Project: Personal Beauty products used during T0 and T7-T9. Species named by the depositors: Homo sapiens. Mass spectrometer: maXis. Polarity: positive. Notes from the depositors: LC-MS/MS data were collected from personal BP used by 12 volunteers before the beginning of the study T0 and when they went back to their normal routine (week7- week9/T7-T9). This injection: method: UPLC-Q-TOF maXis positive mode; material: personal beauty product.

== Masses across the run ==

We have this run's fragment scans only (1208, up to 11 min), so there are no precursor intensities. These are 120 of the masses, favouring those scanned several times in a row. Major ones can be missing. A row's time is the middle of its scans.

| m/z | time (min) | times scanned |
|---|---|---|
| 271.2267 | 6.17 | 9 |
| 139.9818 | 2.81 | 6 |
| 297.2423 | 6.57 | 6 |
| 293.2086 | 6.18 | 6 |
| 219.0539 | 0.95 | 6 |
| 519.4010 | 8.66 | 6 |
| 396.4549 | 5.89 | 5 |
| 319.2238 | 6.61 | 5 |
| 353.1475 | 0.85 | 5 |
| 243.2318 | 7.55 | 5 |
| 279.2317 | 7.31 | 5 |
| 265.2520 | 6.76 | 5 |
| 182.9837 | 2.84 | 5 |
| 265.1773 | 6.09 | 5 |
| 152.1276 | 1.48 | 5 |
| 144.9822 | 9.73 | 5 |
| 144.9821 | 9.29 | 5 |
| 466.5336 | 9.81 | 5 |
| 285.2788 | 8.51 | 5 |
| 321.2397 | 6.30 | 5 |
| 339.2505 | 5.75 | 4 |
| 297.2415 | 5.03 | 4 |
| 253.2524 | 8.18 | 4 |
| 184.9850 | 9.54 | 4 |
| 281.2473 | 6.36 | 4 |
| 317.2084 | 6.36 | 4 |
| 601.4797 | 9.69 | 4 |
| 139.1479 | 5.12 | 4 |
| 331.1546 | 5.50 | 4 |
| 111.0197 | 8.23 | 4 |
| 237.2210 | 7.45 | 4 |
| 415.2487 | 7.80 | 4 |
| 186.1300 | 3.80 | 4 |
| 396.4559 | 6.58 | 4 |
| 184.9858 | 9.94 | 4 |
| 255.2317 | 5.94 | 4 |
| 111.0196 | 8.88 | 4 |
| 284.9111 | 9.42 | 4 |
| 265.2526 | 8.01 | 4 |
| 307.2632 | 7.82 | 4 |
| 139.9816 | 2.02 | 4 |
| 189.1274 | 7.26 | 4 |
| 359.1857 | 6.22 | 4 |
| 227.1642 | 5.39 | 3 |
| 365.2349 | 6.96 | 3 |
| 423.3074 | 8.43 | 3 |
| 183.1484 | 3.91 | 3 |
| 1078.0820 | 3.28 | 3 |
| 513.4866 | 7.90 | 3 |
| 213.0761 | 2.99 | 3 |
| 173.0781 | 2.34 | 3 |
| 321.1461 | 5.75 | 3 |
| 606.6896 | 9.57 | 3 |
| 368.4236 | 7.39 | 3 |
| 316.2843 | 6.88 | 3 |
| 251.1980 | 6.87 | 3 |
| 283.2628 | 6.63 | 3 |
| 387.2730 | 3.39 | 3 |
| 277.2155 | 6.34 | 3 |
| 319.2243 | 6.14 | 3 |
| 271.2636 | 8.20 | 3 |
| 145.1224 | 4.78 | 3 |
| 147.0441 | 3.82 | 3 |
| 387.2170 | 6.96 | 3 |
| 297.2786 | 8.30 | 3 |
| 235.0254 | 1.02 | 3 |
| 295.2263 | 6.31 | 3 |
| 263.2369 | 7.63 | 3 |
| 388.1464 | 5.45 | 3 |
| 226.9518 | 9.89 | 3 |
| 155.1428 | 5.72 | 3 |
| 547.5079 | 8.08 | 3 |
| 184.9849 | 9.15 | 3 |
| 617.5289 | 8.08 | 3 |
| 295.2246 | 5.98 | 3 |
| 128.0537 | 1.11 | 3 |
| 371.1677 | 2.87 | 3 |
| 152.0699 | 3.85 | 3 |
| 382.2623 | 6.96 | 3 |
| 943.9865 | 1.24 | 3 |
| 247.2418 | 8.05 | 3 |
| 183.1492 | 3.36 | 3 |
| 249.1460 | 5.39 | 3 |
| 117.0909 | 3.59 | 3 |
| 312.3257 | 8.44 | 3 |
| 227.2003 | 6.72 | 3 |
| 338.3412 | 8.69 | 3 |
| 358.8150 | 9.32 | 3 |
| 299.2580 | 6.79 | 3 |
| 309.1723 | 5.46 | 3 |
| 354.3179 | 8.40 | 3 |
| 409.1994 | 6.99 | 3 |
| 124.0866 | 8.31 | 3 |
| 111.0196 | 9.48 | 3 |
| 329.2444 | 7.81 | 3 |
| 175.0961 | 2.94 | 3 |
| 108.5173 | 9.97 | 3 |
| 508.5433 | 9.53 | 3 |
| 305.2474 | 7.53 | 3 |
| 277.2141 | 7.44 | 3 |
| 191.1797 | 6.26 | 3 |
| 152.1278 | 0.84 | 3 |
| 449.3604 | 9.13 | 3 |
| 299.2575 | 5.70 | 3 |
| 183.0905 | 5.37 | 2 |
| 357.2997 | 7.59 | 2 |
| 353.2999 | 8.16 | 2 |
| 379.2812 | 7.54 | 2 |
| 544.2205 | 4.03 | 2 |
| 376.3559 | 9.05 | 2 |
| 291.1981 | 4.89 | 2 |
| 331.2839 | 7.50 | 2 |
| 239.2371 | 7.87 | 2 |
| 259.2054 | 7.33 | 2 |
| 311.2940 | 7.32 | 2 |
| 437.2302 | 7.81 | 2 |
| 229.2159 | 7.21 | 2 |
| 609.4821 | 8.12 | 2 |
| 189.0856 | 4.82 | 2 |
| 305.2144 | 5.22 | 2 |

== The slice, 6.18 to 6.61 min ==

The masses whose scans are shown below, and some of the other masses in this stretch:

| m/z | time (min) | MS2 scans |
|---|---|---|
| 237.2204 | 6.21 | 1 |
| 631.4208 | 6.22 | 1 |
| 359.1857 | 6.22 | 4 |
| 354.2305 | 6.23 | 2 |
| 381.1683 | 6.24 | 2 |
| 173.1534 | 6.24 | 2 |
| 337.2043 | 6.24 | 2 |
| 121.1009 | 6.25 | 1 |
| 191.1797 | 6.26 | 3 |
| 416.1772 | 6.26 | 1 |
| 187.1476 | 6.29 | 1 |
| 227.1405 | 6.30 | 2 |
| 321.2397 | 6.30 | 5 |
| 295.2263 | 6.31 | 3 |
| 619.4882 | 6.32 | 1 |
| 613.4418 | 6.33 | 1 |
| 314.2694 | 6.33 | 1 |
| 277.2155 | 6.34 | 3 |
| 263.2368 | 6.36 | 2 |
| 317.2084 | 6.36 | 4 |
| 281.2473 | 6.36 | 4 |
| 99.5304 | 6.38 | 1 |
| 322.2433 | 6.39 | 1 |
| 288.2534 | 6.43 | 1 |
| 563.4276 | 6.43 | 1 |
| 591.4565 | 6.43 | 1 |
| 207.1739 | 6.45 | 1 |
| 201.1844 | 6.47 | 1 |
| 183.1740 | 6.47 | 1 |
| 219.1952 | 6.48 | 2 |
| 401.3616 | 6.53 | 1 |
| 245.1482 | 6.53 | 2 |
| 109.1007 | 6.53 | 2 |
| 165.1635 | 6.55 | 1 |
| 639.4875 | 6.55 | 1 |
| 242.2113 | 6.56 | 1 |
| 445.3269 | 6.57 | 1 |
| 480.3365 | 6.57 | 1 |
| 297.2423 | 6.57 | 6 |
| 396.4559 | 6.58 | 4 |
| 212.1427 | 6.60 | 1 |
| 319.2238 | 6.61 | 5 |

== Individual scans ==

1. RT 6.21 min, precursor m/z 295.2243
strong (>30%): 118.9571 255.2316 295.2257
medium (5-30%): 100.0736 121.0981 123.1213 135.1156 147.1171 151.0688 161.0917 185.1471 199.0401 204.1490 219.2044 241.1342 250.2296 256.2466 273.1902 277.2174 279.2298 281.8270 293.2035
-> Ion formula probably C18H31O3+. A better scan would help confirm this.

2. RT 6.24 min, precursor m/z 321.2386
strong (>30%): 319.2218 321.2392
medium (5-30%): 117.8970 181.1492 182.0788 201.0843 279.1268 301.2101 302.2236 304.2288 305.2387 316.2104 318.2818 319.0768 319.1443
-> Ion formula probably C18H34NaO3+. Another ion of the same compound would help confirm this.

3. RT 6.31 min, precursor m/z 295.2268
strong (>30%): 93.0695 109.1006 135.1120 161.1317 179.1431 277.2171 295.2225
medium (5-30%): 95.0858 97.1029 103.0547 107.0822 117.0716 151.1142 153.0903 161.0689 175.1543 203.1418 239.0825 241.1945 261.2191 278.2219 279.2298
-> The ion is C18H31O3+.

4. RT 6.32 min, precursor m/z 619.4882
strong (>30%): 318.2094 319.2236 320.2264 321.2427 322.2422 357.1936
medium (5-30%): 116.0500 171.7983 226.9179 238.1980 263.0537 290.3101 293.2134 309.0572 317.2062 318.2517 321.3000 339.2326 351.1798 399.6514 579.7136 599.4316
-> Ion formula probably C36H68NaO6+. Another ion of the same compound would help confirm this. Some main peaks are unassigned, so the spectrum may be mixed.

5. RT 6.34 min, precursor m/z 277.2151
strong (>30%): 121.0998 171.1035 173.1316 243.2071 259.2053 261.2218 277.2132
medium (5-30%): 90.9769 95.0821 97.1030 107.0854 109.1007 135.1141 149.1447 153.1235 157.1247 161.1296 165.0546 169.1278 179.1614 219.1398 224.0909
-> Ion formula probably C18H29O2+. A better scan would help confirm this. Some main peaks are unassigned, so the spectrum may be mixed.

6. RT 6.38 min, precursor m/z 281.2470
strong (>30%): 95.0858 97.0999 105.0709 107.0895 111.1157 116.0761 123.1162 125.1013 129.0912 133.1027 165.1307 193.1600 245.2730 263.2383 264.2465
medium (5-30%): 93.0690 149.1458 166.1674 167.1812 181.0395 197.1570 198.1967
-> The ion is C18H33O2+. Some main peaks are unassigned, so the spectrum may be mixed.

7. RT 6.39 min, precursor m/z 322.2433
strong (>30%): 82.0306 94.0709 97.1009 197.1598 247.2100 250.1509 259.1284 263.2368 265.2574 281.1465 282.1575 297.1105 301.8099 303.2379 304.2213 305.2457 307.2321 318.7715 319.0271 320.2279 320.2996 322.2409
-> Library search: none. No confident formula. Precursor loses C2H5NO2 to 247.2100. Small ions: 97.1009 C7H13+.

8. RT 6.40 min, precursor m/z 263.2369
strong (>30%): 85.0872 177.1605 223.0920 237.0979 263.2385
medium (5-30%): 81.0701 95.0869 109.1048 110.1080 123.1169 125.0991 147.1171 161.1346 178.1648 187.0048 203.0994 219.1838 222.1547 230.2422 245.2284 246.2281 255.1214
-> Ion formula probably C18H31O+. Some main peaks are unassigned, so the spectrum may be mixed.

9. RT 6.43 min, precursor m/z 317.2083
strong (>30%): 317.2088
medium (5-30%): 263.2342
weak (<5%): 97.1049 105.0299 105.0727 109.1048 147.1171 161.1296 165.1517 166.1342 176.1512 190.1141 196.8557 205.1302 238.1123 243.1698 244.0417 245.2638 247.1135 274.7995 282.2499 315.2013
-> The ion is C18H30NaO3+. Another ion of the same compound would help confirm this.

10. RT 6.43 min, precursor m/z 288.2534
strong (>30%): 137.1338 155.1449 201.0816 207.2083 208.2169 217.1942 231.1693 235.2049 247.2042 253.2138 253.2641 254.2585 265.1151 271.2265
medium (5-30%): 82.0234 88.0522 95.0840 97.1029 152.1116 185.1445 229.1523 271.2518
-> Assigned product ions: 271.2265 C16H31O3+, 253.2138 C16H29O2+, 235.2049 C16H27O+, 217.1942 C16H25+, 137.1338 C10H17+, 95.0840 C7H11+. Ion formula probably C16H34NO3+. Some main peaks are unassigned, so the spectrum may be mixed.

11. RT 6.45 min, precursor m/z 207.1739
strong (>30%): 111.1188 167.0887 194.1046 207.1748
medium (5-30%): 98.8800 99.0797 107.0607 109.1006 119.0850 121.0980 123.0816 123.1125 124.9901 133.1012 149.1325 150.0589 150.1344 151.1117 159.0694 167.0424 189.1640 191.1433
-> Fragment formulas: 189.1640 C14H21+, 149.1325 C11H17+. C14H23O+; most likely C14H22O as [M+H]+. No structure assigned.

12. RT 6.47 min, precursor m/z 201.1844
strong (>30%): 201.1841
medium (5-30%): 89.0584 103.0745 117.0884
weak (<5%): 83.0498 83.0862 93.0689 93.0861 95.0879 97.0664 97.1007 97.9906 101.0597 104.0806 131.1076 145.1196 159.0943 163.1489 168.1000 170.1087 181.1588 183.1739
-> C12H25O2+; most likely C12H24O2 as [M+H]+. No structure assigned.

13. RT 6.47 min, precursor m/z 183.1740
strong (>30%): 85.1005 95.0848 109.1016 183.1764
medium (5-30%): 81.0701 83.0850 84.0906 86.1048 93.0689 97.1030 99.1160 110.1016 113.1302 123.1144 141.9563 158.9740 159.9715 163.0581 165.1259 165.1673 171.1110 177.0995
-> C12H23O+; most likely C12H22O as [M+H]+. No structure assigned. A better scan would help confirm this.
Structure candidates for C12H22O [M+H]+, most likely first:
- 22% Geosmin, CC1CCCC2(C)CCCCC12O
- 3% CC1CCC2C(CO)CCCCC12 (in silico)
- 75% something else

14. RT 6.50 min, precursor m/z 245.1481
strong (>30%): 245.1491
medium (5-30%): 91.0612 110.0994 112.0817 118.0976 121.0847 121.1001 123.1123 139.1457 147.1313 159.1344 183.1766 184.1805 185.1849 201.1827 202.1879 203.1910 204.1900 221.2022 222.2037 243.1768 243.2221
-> Appears at about the same time as scan 12, and the two masses fit one molecule, C12H24O2, as [M+H]+ there and [M+2Na-H]+ here. Going by this scan only: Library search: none. No confident formula. Small ions: 121.0847 C5H13O3+.

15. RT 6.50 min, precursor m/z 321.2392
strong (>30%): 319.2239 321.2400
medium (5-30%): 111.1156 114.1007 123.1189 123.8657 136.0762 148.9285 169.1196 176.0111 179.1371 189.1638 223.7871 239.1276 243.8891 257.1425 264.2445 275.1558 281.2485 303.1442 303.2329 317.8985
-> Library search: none. No confident formula. Small ions: 111.1156 C8H15+.

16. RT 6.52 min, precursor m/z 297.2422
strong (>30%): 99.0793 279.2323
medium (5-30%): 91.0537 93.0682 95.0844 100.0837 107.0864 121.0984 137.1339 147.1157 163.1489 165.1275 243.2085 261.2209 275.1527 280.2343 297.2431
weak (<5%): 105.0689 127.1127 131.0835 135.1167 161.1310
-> C18H33O3+; most likely C18H32O3 as [M+H]+. No structure assigned. Likely class: Fatty Acyls.

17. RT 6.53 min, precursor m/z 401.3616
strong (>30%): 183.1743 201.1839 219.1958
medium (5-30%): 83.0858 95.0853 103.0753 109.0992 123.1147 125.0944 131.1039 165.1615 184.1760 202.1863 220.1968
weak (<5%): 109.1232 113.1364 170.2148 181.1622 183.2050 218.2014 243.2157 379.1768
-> Comes out with scan 12, and together they fit one molecule, C12H24O2, as [M+H]+ there and [2M+H]+ here. That would make the ion C24H49O4+.

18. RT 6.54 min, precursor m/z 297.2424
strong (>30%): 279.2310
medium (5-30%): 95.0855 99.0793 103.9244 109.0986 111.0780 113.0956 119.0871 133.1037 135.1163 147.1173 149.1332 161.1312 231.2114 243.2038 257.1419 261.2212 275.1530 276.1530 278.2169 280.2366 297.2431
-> The ion is C18H33O3+.

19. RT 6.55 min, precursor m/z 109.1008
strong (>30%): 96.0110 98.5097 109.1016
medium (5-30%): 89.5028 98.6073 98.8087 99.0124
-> Ion formula probably C8H13+. Possibly formed in the source. Some main peaks are unassigned, so the spectrum may be mixed.

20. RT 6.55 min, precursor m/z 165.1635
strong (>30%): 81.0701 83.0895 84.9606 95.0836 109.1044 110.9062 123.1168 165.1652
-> Appears at about the same time as scan 13, and together they fit one molecule, C12H22O, as [M+H]+ there and [M+H-H2O]+ here. So this ion is probably C12H21+.

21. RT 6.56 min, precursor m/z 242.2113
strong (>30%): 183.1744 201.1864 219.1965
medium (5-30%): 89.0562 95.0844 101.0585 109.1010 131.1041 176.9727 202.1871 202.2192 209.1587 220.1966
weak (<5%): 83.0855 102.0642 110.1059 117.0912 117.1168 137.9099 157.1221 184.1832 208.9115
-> Assigned product ions: 201.1864 C12H25O2+, 183.1744 C12H23O+, 117.0912 C6H13O2+, 109.1010 C8H13+, 101.0585 C5H9O2+, 95.0844 C7H11+. Ion formula probably C14H28NO2+.

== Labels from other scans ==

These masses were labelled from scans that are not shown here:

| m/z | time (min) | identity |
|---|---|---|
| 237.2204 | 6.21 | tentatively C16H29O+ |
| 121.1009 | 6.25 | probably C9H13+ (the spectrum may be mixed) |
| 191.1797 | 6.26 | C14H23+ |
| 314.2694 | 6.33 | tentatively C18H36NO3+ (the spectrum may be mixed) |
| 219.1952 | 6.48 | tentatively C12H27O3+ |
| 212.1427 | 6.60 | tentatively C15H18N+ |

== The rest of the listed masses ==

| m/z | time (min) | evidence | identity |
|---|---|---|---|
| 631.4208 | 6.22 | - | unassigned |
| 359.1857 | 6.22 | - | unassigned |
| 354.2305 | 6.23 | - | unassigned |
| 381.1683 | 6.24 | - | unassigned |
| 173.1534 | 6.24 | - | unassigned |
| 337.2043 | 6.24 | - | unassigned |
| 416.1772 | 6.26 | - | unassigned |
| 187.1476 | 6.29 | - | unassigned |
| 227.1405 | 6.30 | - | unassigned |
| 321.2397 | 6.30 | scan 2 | tentatively C18H34NaO3+ |
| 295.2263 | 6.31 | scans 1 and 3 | tentatively C18H31O3+ |
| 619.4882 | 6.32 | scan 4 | tentatively C36H68NaO6+ (the spectrum may be mixed) |
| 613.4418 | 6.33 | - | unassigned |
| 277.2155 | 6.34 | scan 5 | tentatively C18H29O2+ (the spectrum may be mixed) |
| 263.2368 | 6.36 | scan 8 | tentatively C18H31O+ (the spectrum may be mixed) |
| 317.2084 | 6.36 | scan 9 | probably C18H30NaO3+ |
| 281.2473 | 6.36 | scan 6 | probably C18H33O2+ (the spectrum may be mixed) |
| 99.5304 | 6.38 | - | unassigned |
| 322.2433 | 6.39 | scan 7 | unassigned |
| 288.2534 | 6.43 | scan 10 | tentatively C16H34NO3+ (the spectrum may be mixed) |
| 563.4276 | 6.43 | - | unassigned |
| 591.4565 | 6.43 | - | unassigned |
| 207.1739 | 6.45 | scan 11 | probably C14H22O [M+H]+ |
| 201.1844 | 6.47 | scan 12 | probably C12H24O2 [M+H]+ |
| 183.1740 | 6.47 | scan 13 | probably C12H22O [M+H]+ |
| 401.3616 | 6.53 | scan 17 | tentatively C24H49O4+ |
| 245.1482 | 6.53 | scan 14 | unassigned |
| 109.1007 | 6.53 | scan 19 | tentatively C8H13+ (the spectrum may be mixed) |
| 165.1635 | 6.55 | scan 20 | tentatively C12H21+ (the spectrum may be mixed) |
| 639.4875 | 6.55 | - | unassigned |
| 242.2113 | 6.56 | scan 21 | tentatively C14H28NO2+ |
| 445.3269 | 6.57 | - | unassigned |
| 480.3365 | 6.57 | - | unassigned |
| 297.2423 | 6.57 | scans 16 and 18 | probably C18H32O3 [M+H]+ |
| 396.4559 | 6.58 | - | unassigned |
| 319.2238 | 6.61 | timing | probably [M+Na]+ of the molecule that gives 297.2423 (C18H32O3) |

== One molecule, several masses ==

- At 6.57 min, 2 masses probably come from one molecule, C18H32O3: 297.2423 [M+H]+ and 319.2238 [M+Na]+.